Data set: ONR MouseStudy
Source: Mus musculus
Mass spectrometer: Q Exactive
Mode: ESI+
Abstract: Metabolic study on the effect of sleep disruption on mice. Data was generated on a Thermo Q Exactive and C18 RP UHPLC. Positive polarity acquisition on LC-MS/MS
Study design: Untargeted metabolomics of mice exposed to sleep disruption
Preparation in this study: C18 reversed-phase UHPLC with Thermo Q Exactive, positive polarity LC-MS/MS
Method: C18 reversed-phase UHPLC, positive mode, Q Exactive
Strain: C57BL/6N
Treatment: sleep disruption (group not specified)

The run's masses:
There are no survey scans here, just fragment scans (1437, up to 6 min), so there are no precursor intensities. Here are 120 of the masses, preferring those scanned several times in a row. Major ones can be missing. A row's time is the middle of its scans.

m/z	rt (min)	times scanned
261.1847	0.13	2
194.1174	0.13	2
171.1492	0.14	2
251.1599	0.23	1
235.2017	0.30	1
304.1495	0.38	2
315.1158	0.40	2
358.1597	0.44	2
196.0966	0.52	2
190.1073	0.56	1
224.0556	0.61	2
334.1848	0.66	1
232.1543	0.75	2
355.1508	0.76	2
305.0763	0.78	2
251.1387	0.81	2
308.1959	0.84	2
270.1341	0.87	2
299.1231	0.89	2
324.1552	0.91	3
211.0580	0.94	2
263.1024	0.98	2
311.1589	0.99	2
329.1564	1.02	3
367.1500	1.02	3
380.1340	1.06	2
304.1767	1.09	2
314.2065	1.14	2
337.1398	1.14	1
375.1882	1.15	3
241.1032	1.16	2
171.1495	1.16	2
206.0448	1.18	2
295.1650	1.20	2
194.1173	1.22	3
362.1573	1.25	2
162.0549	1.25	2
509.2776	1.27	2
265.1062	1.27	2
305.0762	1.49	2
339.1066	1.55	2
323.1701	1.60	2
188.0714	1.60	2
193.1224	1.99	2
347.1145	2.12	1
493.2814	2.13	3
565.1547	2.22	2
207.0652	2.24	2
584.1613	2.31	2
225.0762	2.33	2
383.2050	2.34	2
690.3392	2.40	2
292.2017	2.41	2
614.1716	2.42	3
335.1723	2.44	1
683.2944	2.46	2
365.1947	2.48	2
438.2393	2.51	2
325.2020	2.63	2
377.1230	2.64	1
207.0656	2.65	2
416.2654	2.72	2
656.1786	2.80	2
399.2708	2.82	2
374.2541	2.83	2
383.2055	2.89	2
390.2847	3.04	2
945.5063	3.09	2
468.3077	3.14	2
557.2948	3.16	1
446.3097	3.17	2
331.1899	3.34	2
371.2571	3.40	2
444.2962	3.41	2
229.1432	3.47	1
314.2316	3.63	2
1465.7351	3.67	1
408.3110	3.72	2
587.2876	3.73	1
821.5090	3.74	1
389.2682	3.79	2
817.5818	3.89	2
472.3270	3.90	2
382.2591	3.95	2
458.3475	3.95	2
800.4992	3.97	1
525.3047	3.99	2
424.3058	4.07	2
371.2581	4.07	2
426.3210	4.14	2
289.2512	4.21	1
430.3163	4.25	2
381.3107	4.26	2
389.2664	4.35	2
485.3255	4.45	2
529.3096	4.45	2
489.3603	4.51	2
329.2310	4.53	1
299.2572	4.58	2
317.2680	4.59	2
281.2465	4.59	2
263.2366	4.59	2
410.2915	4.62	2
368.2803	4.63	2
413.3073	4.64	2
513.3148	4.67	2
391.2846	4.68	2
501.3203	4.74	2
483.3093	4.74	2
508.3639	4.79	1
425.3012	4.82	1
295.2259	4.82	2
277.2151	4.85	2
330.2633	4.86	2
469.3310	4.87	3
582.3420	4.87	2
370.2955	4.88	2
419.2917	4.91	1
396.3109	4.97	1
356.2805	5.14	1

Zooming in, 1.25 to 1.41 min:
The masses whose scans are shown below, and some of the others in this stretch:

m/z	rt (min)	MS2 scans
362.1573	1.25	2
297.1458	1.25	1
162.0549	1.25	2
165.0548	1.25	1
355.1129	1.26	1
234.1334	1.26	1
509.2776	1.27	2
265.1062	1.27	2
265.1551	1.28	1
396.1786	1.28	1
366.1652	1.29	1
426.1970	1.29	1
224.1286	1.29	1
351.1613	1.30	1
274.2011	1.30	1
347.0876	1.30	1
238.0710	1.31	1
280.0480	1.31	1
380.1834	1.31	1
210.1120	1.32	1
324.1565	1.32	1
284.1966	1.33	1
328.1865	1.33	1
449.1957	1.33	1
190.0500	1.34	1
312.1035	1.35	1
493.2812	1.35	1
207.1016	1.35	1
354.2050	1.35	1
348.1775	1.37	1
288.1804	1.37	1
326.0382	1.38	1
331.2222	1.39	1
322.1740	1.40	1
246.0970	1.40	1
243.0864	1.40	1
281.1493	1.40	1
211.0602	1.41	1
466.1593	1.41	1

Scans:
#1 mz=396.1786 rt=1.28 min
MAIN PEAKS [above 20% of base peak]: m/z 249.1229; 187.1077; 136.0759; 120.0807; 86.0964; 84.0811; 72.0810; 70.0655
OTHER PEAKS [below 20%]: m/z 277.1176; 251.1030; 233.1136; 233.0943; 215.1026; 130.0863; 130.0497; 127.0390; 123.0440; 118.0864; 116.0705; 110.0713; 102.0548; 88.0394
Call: C18H26N3O7+; most likely C18H25N3O7 as [M+H]+. No structure assigned. (p = 0.95).
Assigned peaks:
- m/z 277.1176 C14H17N2O4+ (loss of C4H9NO3)
- m/z 251.1030 C12H15N2O4+ (loss of C6H11NO3)
- m/z 249.1229 C13H17N2O3+ (loss of C5H9NO4)
- m/z 233.1136 C9H17N2O5+ (loss of C9H9NO2)
- m/z 233.0943 C15H11N3+•
- m/z 215.1026 C9H15N2O4+ (loss of C9H11NO3)
- m/z 187.1077 C8H15N2O3+
- m/z 136.0759 C8H10NO+
- m/z 130.0863 C6H12NO2+
- m/z 130.0497 C5H8NO3+
- m/z 127.0390 C6H7O3+
- m/z 123.0440 C7H7O2+
- m/z 120.0807 C8H10N+
- m/z 118.0864 C5H12NO2+
- m/z 116.0705 C5H10NO2+
- m/z 110.0713 C5H8N3+
- m/z 102.0548 C4H8NO2+
- m/z 88.0394 C3H6NO2+
- m/z 86.0964 C5H12N+
- m/z 84.0811 C5H10N+
- m/z 72.0810 C4H10N+
- m/z 70.0655 C4H8N+

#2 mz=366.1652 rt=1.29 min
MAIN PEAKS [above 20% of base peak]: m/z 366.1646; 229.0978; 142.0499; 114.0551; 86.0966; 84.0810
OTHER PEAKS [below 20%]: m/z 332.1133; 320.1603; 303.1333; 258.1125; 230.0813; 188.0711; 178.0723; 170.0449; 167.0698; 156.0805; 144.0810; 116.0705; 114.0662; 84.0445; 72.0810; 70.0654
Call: Ion formula probably C17H24N3O6+. (p = 0.57).
Assigned peaks:
- m/z 366.1646 C17H24N3O6+ (precursor)
- m/z 320.1603 C16H22N3O4+ (loss of CH2O2)
- m/z 303.1333 C16H19N2O4+ (loss of CH5NO2)
- m/z 258.1125 C15H16NO3+ (loss of C2H8N2O3)
- m/z 230.0813 C13H12NO3+ (loss of C4H12N2O3)
- m/z 229.0978 C13H13N2O2+ (loss of C4H11NO4)
- m/z 188.0711 C11H10NO2+ (loss of C6H14N2O4)
- m/z 170.0449 C7H8NO4+ (loss of C10H16N2O2)
- m/z 167.0698 C9H11O3+ (loss of C8H13N3O3)
- m/z 156.0805 C11H10N+
- m/z 144.0810 C10H10N+
- m/z 142.0499 C6H8NO3+
- m/z 116.0705 C5H10NO2+
- m/z 114.0662 C4H8N3O+
- m/z 114.0551 C5H8NO2+
- m/z 86.0966 C5H12N+
- m/z 84.0810 C5H10N+
- m/z 84.0445 C4H6NO+
- m/z 72.0810 C4H10N+
- m/z 70.0654 C4H8N+

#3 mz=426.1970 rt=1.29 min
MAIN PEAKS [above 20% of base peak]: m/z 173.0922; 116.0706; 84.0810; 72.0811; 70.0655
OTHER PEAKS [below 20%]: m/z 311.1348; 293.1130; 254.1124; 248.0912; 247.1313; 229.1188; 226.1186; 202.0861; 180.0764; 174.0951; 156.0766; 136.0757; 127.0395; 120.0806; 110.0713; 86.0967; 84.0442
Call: Ion formula probably C17H32NO11+. A better scan would help confirm this. (p = 0.65).
Assigned peaks:
- m/z 311.1348 C12H23O9+ (loss of C5H9NO2)
- m/z 202.0861 C12H12NO2+
- m/z 127.0395 C6H7O3+

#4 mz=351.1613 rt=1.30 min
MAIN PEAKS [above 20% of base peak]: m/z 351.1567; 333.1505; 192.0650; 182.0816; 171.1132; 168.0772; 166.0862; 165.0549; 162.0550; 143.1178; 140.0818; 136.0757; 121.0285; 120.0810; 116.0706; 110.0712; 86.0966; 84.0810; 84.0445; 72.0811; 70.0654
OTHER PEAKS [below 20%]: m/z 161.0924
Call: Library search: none. Formula: undetermined. Neutral losses: H2O to 333.1505. Low-mass fragments fit 120.0810 C8H10N+, 116.0706 C5H10NO2+, 86.0966 C5H12N+, 84.0810 C5H10N+, 84.0445 C4H6NO+, 72.0811 C4H10N+, 70.0654 C4H8N+. Commonly read as 120.0810 (phenylalanine immonium), 86.0966 (leucine or isoleucine immonium), 84.0810 (lysine or pipecolate immonium), though other structures fit.

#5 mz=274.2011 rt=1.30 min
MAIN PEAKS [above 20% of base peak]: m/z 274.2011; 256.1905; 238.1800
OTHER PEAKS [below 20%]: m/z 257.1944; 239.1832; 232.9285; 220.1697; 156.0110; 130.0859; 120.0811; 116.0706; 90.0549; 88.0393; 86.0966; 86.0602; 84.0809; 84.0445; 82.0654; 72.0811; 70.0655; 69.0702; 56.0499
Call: C14H28NO4+; most likely C14H27NO4 as [M+H]+. No structure assigned. (p = 0.84).
Assigned peaks:
- m/z 274.2011 C14H28NO4+ (precursor)
- m/z 256.1905 C14H26NO3+ (loss of H2O)
- m/z 238.1800 C14H24NO2+ (loss of 2 H2O)
- m/z 220.1697 C14H22NO+ (loss of 3 H2O)
- m/z 130.0859 C6H12NO2+ (loss of C8H16O2)
- m/z 120.0811 C8H10N+
- m/z 116.0706 C5H10NO2+ (loss of C9H18O2)
- m/z 90.0549 C3H8NO2+ (loss of C11H20O2)
- m/z 88.0393 C3H6NO2+ (loss of C11H22O2)
- m/z 86.0966 C5H12N+ (loss of C9H16O4)
- m/z 86.0602 C4H8NO+ (loss of C10H20O3)
- m/z 84.0809 C5H10N+ (loss of C9H18O4)
- m/z 84.0445 C4H6NO+ (loss of C10H22O3)
- m/z 82.0654 C5H8N+ (loss of C9H20O4)
- m/z 72.0811 C4H10N+
- m/z 70.0655 C4H8N+
- m/z 69.0702 C5H9+
- m/z 56.0499 C3H6N+

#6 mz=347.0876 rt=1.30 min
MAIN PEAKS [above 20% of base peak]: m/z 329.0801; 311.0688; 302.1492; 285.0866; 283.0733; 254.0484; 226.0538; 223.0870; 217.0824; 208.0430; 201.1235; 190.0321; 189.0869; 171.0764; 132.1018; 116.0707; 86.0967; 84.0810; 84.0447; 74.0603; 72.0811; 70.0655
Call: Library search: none. Formula: undetermined. Neutral losses: CH2O2 + H2O to 283.0733. Low-mass fragments fit 116.0707 C5H10NO2+, 86.0967 C5H12N+, 84.0810 C5H10N+, 84.0447 C4H6NO+, 74.0603 C3H8NO+, 72.0811 C4H10N+, 70.0655 C4H8N+. Commonly read as 86.0967 (leucine or isoleucine immonium), 84.0810 (lysine or pipecolate immonium), 84.0447 (glutamate or glutamine fragment), though other structures fit.

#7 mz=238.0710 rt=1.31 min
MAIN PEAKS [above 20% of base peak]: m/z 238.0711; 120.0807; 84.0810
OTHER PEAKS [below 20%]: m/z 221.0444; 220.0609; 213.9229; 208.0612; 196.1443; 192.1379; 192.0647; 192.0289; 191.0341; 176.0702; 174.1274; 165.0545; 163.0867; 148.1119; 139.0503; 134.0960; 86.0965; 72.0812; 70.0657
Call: Ion formula probably C11H12NO5+. (p = 0.50).
Assigned peaks:
- m/z 238.0711 C11H12NO5+ (precursor)
- m/z 221.0444 C11H9O5+ (loss of NH3)
- m/z 220.0609 C11H10NO4+ (loss of H2O)
- m/z 208.0612 C10H10NO4+ (loss of CH2O)
- m/z 192.0647 C10H10NO3+ (loss of CH2O2)
- m/z 192.0289 C9H6NO4+ (loss of C2H6O)
- m/z 191.0341 C10H7O4+ (loss of CH5NO)
- m/z 176.0702 C10H10NO2+ (loss of CH2O3)
- m/z 165.0545 C9H9O3+ (loss of C2H3NO2)
- m/z 120.0807 C8H10N+ (loss of C3H2O5)
- m/z 70.0657 C4H8N+ (loss of C7H4O5)

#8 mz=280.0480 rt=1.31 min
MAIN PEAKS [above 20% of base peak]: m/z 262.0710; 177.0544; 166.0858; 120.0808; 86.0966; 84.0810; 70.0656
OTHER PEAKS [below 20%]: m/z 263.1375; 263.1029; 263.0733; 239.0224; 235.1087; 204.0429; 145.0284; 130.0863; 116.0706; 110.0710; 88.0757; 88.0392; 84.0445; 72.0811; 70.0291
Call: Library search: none. Formula: undetermined. Low-mass fragments fit 120.0808 C8H10N+, 116.0706 C5H10NO2+, 110.0710 C5H8N3+, 88.0757 C4H10NO+, 88.0392 C3H6NO2+, 86.0966 C5H12N+, 84.0810 C5H10N+, 84.0445 C4H6NO+, 72.0811 C4H10N+, 70.0656 C4H8N+, 70.0291 C3H4NO+. Commonly read as 120.0808 (phenylalanine immonium), 86.0966 (leucine or isoleucine immonium), 84.0810 (lysine or pipecolate immonium), though other structures fit.

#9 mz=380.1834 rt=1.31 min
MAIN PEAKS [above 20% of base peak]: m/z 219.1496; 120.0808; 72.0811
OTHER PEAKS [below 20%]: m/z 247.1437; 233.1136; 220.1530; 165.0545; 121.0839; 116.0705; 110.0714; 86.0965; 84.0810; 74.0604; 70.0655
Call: Tentatively Val-Phe-Asp, CC(C)C(N)C(=O)NC(Cc1ccccc1)C(=O)NC(CC(=O)O)C(=O)O or a related isomer (C18H25N3O6, [M+H]+). (p = 0.61).
Assigned peaks:
- m/z 247.1437 C14H19N2O2+ (loss of C4H7NO4)
- m/z 233.1136 C9H17N2O5+ (loss of C9H9NO)
- m/z 219.1496 C13H19N2O+ (loss of C5H7NO5)
- m/z 165.0545 C9H9O3+
- m/z 120.0808 C8H10N+
- m/z 116.0705 C5H10NO2+
- m/z 110.0714 C5H8N3+
- m/z 86.0965 C5H12N+
- m/z 84.0810 C5H10N+
- m/z 74.0604 C3H8NO+
- m/z 72.0811 C4H10N+
- m/z 70.0655 C4H8N+

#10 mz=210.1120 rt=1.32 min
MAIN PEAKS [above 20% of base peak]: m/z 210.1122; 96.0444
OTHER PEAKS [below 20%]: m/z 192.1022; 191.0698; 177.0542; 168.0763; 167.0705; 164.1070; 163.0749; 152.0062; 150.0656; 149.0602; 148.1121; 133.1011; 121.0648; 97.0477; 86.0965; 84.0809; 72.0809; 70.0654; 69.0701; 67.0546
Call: The ion is C11H16NO3+. (p = 0.99).
Assigned peaks:
- m/z 210.1122 C11H16NO3+ (precursor)
- m/z 192.1022 C11H14NO2+ (loss of H2O)
- m/z 167.0705 C9H11O3+ (loss of C2H5N)
- m/z 164.1070 C10H14NO+ (loss of CH2O2)
- m/z 163.0749 C10H11O2+ (loss of CH5NO)
- m/z 149.0602 C9H9O2+ (loss of C2H7NO)
- m/z 148.1121 C10H14N+ (loss of CH2O3)
- m/z 133.1011 C10H13+ (loss of CH3NO3)
- m/z 121.0648 C8H9O+ (loss of C3H7NO2)
- m/z 96.0444 C5H6NO+ (loss of C6H10O2)
- m/z 86.0965 C5H12N+ (loss of C6H4O3)
- m/z 84.0809 C5H10N+ (loss of C6H6O3)
- m/z 72.0809 C4H10N+ (loss of C7H6O3)
- m/z 70.0654 C4H8N+ (loss of C7H8O3)
- m/z 69.0701 C5H9+ (loss of C6H7NO3)
- m/z 67.0546 C5H7+ (loss of C6H9NO3)

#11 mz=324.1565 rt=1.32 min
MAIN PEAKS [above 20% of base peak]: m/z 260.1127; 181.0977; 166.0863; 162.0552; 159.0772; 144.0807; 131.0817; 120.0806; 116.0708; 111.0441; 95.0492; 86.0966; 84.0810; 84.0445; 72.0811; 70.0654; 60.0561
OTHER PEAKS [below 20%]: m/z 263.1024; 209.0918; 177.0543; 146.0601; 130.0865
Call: Likely Phe-Ala-Ser, CC(NC(=O)C(N)Cc1ccccc1)C(=O)NC(CO)C(=O)O or a close isomer (C15H21N3O5, [M+H]+). (p = 0.76).
Assigned peaks:
- m/z 263.1024 C13H15N2O4+ (loss of C2H7NO)
- m/z 209.0918 C10H13N2O3+ (loss of C5H9NO2)
- m/z 181.0977 C9H13N2O2+ (loss of C6H9NO3)
- m/z 177.0543 C10H9O3+ (loss of C5H13N3O2)
- m/z 166.0863 C9H12NO2+ (loss of C6H10N2O3)
- m/z 162.0552 C9H8NO2+ (loss of C6H14N2O3)
- m/z 159.0772 C6H11N2O3+ (loss of C9H11NO2)
- m/z 146.0601 C9H8NO+ (loss of C6H14N2O4)
- m/z 144.0807 C10H10N+ (loss of C5H12N2O5)
- m/z 131.0817 C5H11N2O2+ (loss of C10H11NO3)
- m/z 130.0865 C6H12NO2+ (loss of C9H10N2O3)
- m/z 120.0806 C8H10N+
- m/z 116.0708 C5H10NO2+
- m/z 111.0441 C6H7O2+
- m/z 95.0492 C6H7O+
- m/z 86.0966 C5H12N+
- m/z 84.0810 C5H10N+
- m/z 84.0445 C4H6NO+
- m/z 72.0811 C4H10N+
- m/z 70.0654 C4H8N+

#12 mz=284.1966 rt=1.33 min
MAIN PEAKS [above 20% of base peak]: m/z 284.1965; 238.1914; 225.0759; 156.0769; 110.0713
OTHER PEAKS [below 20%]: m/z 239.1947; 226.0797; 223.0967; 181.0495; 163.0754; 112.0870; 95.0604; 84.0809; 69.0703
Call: C14H26N3O3+; most likely C14H25N3O3 as [M+H]+. No structure assigned. (p = 0.91).
Assigned peaks:
- m/z 284.1965 C14H26N3O3+ (precursor)
- m/z 238.1914 C13H24N3O+ (loss of CH2O2)
- m/z 156.0769 C6H10N3O2+ (loss of C8H16O)
- m/z 112.0870 C5H10N3+ (loss of C9H16O3)
- m/z 110.0713 C5H8N3+ (loss of C9H18O3)
- m/z 95.0604 C5H7N2+ (loss of C9H19NO3)
- m/z 84.0809 C5H10N+
- m/z 69.0703 C5H9+
Candidates for C14H25N3O3 [M+H]+, with the chance of each:
- CCCCCCCC(O)NC(Cc1cnc[nH]1)C(=O)O (in silico): 0.13
- none of these: 0.87

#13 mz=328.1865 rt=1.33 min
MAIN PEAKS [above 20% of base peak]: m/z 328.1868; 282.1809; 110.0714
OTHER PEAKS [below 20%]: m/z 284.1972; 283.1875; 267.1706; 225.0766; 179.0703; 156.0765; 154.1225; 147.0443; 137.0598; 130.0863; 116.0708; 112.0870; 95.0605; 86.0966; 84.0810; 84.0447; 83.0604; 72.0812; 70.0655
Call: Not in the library, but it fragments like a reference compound (CCCCCCCCC(=O)NC(Cc1c[nH]cn1)C(=O)O) offset by +31.9898 = +O2. Likely C15H25N3O5, observed as [M+H]+. The scaffold is a hypothesis.
Assigned peaks:
- m/z 328.1868 C15H26N3O5+ (precursor)
- m/z 284.1972 C14H26N3O3+ (loss of CO2)
- m/z 282.1809 C14H24N3O3+ (loss of CH2O2)
- m/z 267.1706 C14H23N2O3+ (loss of CH3NO2)
- m/z 156.0765 C6H10N3O2+ (loss of C9H16O3)
- m/z 116.0708 C5H10NO2+
- m/z 112.0870 C5H10N3+
- m/z 110.0714 C5H8N3+
- m/z 95.0605 C5H7N2+
- m/z 86.0966 C5H12N+
- m/z 84.0810 C5H10N+
- m/z 84.0447 C4H6NO+
- m/z 83.0604 C4H7N2+
- m/z 72.0812 C4H10N+
- m/z 70.0655 C4H8N+

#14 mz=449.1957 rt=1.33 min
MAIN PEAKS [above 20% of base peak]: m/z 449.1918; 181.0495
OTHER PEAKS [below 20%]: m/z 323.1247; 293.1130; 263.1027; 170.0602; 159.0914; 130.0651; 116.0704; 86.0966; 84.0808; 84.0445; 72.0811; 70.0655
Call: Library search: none. Formula candidates: C20H29N6O4S+ 0.20. Low-mass fragments fit 159.0914 C10H11N2+, 130.0651 C9H8N+, 116.0704 C5H10NO2+, 86.0966 C5H12N+, 84.0808 C5H10N+, 84.0445 C4H6NO+, 72.0811 C4H10N+, 70.0655 C4H8N+.

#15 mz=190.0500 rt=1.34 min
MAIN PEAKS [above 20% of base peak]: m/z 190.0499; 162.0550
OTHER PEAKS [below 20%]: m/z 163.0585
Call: Tentatively Kynurenic acid, O=C(O)c1cc(=O)c2ccccc2[nH]1 (C10H7NO3, [M+H]+). (p = 0.61). Likely class: Quinolines and derivatives.
Assigned peaks:
- m/z 190.0499 C10H8NO3+ (precursor)
- m/z 162.0550 C9H8NO2+ (loss of CO)
Candidates for C10H7NO3 [M+H]+, with the chance of each:
- Kynurenic acid, O=C(O)c1cc(=O)c2ccccc2[nH]1: 0.61
- none of these: 0.39

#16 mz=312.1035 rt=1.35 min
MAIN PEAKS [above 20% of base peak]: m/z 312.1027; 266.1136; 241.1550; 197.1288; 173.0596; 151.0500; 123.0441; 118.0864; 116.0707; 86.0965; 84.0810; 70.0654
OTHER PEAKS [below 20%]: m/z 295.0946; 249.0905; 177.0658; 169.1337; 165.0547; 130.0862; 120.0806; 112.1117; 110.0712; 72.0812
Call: Ion formula probably C13H18N3O4S+. (p = 0.66).
Assigned peaks:
- m/z 312.1027 C13H18N3O4S+ (precursor)
- m/z 266.1136 C12H16N3O4+ (loss of CH2S)
- m/z 197.1288 C10H17N2O2+ (loss of C3HNO2S)
- m/z 177.0658 C9H9N2O2+ (loss of C4H9NO2S)
- m/z 173.0596 C11H9O2+ (loss of C2H9N3O2S)
- m/z 165.0547 C9H9O3+ (loss of C4H9N3OS)
- m/z 151.0500 C7H7N2O2+ (loss of C6H11NO2S)
- m/z 130.0862 C6H12NO2+ (loss of C7H6N2O2S)
- m/z 123.0441 C7H7O2+ (loss of C6H11N3O2S)
- m/z 120.0806 C8H10N+ (loss of C5H8N2O4S)
- m/z 118.0864 C5H12NO2+ (loss of C8H6N2O2S)
- m/z 116.0707 C5H10NO2+ (loss of C8H8N2O2S)
- m/z 112.1117 C7H14N+ (loss of C6H4N2O4S)
- m/z 110.0712 C5H8N3+
- m/z 86.0965 C5H12N+
- m/z 84.0810 C5H10N+
- m/z 72.0812 C4H10N+
- m/z 70.0654 C4H8N+

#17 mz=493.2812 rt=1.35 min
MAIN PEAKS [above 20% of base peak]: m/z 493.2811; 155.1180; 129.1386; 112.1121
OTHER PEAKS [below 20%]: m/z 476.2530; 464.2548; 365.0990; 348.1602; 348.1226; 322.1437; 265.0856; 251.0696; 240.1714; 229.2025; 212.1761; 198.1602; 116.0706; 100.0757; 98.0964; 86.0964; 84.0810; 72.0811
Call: Tentatively O=C1C2c3cc(ccc3OC2c2ccc(O)cc2)C2CC(O)=NCCCN1CCCCNCCCN2 or a related isomer (C28H36N4O4, [M+H]+). (p = 0.52).
Assigned peaks:
- m/z 493.2811 C28H37N4O4+ (precursor)
- m/z 476.2530 C28H34N3O4+ (loss of NH3)
- m/z 464.2548 C27H34N3O4+ (loss of CH3N)
- m/z 348.1602 C22H22NO3+ (loss of C6H15N3O)
- m/z 348.1226 C21H18NO4+ (loss of C7H19N3)
- m/z 322.1437 C20H20NO3+ (loss of C8H17N3O)
- m/z 265.0856 C17H13O3+
- m/z 251.0696 C16H11O3+
- m/z 240.1714 C12H22N3O2+
- m/z 229.2025 C11H25N4O+
- m/z 212.1761 C11H22N3O+
- m/z 198.1602 C10H20N3O+
- m/z 155.1180 C8H15N2O+
- m/z 129.1386 C7H17N2+
- m/z 116.0706 C5H10NO2+
- m/z 112.1121 C7H14N+
- m/z 100.0757 C5H10NO+
- m/z 98.0964 C6H12N+
- m/z 86.0964 C5H12N+
- m/z 84.0810 C5H10N+
- m/z 72.0811 C4H10N+
Candidates for C28H36N4O4 [M+H]+, with the chance of each:
- O=C1C2c3cc(ccc3OC2c2ccc(O)cc2)C2CC(O)=NCCCN1CCCCNCCCN2: 0.36
- O=C1CC2NCCCNCCCCN(CCCN1)C(=O)C1c3c(cccc32)OC1c1ccc(O)cc1: 0.12
- O=C1CC2NCCCNCCCCN(CCCN1)C(=O)C=Cc1ccc(O)c(c1)Oc1ccc2cc1: 0.09
- O=C1CC2NCCCCNCCCN(CCCN1)C(=O)C1c3cc2ccc3OC1c1ccc(O)cc1: 0.06
- none of these: 0.37

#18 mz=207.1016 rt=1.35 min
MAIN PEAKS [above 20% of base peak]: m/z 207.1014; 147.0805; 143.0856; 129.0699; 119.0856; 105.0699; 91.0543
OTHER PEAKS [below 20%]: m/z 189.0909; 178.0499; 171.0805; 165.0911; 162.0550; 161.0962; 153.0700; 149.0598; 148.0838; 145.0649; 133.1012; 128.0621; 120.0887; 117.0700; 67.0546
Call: The ion is C12H15O3+. (p = 1.00).
Assigned peaks:
- m/z 207.1014 C12H15O3+ (precursor)
- m/z 189.0909 C12H13O2+ (loss of H2O)
- m/z 171.0805 C12H11O+ (loss of 2 H2O)
- m/z 165.0911 C10H13O2+ (loss of C2H2O)
- m/z 161.0962 C11H13O+ (loss of CH2O2)
- m/z 153.0700 C12H9+ (loss of 3 H2O)
- m/z 149.0598 C9H9O2+ (loss of C3H6O)
- m/z 147.0805 C10H11O+ (loss of C2H4O2)
- m/z 145.0649 C10H9O+ (loss of C2H6O2)
- m/z 143.0856 C11H11+ (loss of CH2O2 + H2O)
- m/z 133.1012 C10H13+ (loss of C2H2O3)
- m/z 129.0699 C10H9+ (loss of C2H6O3)
- m/z 119.0856 C9H11+ (loss of C3H4O3)
- m/z 117.0700 C9H9+ (loss of C3H6O3)
- m/z 105.0699 C8H9+ (loss of C4H6O3)
- m/z 91.0543 C7H7+ (loss of C5H8O3)
- m/z 67.0546 C5H7+ (loss of C7H8O3)

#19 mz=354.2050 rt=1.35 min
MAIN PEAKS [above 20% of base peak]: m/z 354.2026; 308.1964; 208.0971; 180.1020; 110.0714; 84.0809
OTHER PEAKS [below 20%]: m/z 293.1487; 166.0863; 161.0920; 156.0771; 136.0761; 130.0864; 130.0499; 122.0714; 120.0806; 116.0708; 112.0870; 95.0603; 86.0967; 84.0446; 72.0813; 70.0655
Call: C17H28N3O5+; most likely C17H27N3O5 as [M+H]+. No structure assigned. (p = 0.72).
Assigned peaks:
- m/z 354.2026 C17H28N3O5+ (precursor)
- m/z 308.1964 C16H26N3O3+ (loss of CH2O2)
- m/z 293.1487 C15H21N2O4+ (loss of C2H7NO)
- m/z 208.0971 C11H14NO3+ (loss of C6H14N2O2)
- m/z 180.1020 C10H14NO2+ (loss of C7H14N2O3)
- m/z 166.0863 C9H12NO2+ (loss of C8H16N2O3)
- m/z 161.0920 C6H13N2O3+ (loss of C11H15NO2)
- m/z 156.0771 C6H10N3O2+ (loss of C11H18O3)
- m/z 136.0761 C8H10NO+
- m/z 130.0864 C6H12NO2+
- m/z 130.0499 C5H8NO3+
- m/z 122.0714 C6H8N3+
- m/z 120.0806 C8H10N+
- m/z 116.0708 C5H10NO2+
- m/z 112.0870 C5H10N3+
- m/z 110.0714 C5H8N3+
- m/z 95.0603 C5H7N2+
- m/z 86.0967 C5H12N+
- m/z 84.0809 C5H10N+
- m/z 84.0446 C4H6NO+
- m/z 72.0813 C4H10N+
- m/z 70.0655 C4H8N+

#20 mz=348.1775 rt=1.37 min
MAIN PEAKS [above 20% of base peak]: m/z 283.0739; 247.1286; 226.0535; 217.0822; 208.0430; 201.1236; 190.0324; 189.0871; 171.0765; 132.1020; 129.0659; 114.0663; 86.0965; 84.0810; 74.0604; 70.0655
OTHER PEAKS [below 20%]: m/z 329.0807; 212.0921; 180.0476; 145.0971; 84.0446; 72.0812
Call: Tentatively Thr-Asp-Ile, CCC(C)C(NC(=O)C(CC(=O)O)NC(=O)C(N)C(C)O)C(=O)O or a related isomer (C14H25N3O7, [M+H]+). (p = 0.51).
Assigned peaks:
- m/z 247.1286 C10H19N2O5+ (loss of C4H7NO2)
- m/z 217.0822 C8H13N2O5+ (loss of C6H13NO2)
- m/z 212.0921 C10H14NO4+ (loss of C4H12N2O3)
- m/z 201.1236 C9H17N2O3+ (loss of C5H9NO4)
- m/z 189.0871 C7H13N2O4+ (loss of C7H13NO3)
- m/z 171.0765 C7H11N2O3+ (loss of C7H15NO4)
- m/z 145.0971 C6H13N2O2+
- m/z 132.1020 C6H14NO2+
- m/z 129.0659 C5H9N2O2+
- m/z 114.0663 C4H8N3O+
- m/z 86.0965 C5H12N+
- m/z 84.0810 C5H10N+
- m/z 84.0446 C4H6NO+
- m/z 74.0604 C3H8NO+
- m/z 72.0812 C4H10N+
- m/z 70.0655 C4H8N+
Candidates for C14H25N3O7 [M+H]+, with the chance of each:
- Thr-Asp-Ile, CCC(C)C(NC(=O)C(CC(=O)O)NC(=O)C(N)C(C)O)C(=O)O: 0.27
- Thr-Asp-Leu, CC(C)CC(NC(=O)C(CC(=O)O)NC(=O)C(N)C(C)O)C(=O)O: 0.10
- none of these: 0.63

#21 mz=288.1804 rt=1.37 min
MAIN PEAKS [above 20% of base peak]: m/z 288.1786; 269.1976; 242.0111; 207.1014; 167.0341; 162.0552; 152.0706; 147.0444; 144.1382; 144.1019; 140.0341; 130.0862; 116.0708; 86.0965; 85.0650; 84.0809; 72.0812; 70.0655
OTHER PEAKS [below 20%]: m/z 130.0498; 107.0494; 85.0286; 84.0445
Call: C14H26NO5+; most likely C14H25NO5 as [M+H]+. No structure assigned. (p = 0.87). Likely class: Carboxylic acids and derivatives.
Assigned peaks:
- m/z 288.1786 C14H26NO5+ (precursor)
- m/z 207.1014 C12H15O3+
- m/z 152.0706 C8H10NO2+
- m/z 147.0444 C9H7O2+
- m/z 144.1382 C8H18NO+ (loss of C6H8O4)
- m/z 144.1019 C7H14NO2+ (loss of C7H12O3)
- m/z 140.0341 C6H6NO3+
- m/z 130.0862 C6H12NO2+ (loss of C8H14O3)
- m/z 130.0498 C5H8NO3+ (loss of C9H18O2)
- m/z 116.0708 C5H10NO2+ (loss of C9H16O3)
- m/z 107.0494 C7H7O+
- m/z 86.0965 C5H12N+
- m/z 85.0650 C5H9O+
- m/z 85.0286 C4H5O2+
- m/z 84.0809 C5H10N+
- m/z 84.0445 C4H6NO+
- m/z 72.0812 C4H10N+
- m/z 70.0655 C4H8N+

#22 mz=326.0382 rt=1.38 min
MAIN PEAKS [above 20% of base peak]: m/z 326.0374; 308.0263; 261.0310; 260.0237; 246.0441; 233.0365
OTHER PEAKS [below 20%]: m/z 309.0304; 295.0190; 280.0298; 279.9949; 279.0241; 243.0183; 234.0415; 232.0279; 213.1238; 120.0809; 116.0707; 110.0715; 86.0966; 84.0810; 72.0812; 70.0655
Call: Likely Urothion, CSc1c(C(O)CO)sc2nc3nc(N)[nH]c(=O)c3nc12 (C11H11N5O3S2, [M+H]+). (p = 0.76).
Assigned peaks:
- m/z 326.0374 C11H12N5O3S2+ (precursor)
- m/z 308.0263 C11H10N5O2S2+ (loss of H2O)
- m/z 295.0190 C10H9N5O2S2+•
- m/z 279.9949 C9H6N5O2S2+ (loss of C2H6O)
- m/z 279.0241 C10H9N5OS2+•
- m/z 261.0310 C10H7N5O2S+•
- m/z 260.0237 C10H6N5O2S+
- m/z 246.0441 C10H8N5OS+ (loss of CH4O2S)
- m/z 233.0365 C9H7N5OS+•
- m/z 232.0279 C9H6N5OS+ (loss of C2H6O2S)
- m/z 120.0809 C8H10N+
- m/z 110.0715 C5H8N3+
- m/z 70.0655 C4H8N+
Candidates for C11H11N5O3S2 [M+H]+, with the chance of each:
- Urothion, CSc1c(C(O)CO)sc2nc3nc(N)[nH]c(=O)c3nc12: 0.76
- none of these: 0.24

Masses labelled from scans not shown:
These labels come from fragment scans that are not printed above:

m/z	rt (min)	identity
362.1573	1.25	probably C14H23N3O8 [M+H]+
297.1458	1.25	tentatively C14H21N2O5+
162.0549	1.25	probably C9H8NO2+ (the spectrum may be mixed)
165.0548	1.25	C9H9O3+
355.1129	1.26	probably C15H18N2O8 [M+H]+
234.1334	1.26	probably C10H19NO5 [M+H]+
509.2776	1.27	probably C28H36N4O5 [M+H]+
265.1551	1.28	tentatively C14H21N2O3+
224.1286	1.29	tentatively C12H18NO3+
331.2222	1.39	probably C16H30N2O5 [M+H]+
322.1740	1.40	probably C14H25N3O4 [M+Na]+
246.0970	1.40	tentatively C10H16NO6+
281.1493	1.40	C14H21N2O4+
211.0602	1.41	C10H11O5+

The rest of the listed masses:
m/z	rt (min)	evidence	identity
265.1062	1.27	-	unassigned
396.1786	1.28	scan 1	probably C18H25N3O7 [M+H]+
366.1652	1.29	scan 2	tentatively C17H24N3O6+
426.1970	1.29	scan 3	tentatively C17H32NO11+
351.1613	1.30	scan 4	unassigned
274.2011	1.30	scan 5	probably C14H27NO4 [M+H]+
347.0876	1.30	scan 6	unassigned
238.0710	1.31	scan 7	tentatively C11H12NO5+
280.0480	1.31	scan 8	unassigned
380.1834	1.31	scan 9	tentatively Val-Phe-Asp or an isomer, C18H25N3O6 [M+H]+
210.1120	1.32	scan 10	C11H16NO3+
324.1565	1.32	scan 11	likely Phe-Ala-Ser or an isomer, C15H21N3O5 [M+H]+
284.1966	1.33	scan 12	probably C14H25N3O3 [M+H]+
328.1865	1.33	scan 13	probably C15H25N3O5 [M+H]+
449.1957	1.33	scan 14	unassigned
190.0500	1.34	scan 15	tentatively Kynurenic acid, C10H7NO3 [M+H]+
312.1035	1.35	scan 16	tentatively C13H18N3O4S+
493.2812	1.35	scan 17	tentatively O=C1C2c3cc(ccc3OC2c2ccc(O)cc2)C2CC(O)=NCCCN1CCCCNCCCN2 or an isomer, C28H36N4O4 [M+H]+
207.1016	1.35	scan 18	C12H15O3+
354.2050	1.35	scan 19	probably C17H27N3O5 [M+H]+
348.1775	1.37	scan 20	tentatively Thr-Asp-Ile or an isomer, C14H25N3O7 [M+H]+
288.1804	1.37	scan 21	probably C14H25NO5 [M+H]+
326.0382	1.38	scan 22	likely Urothion, C11H11N5O3S2 [M+H]+
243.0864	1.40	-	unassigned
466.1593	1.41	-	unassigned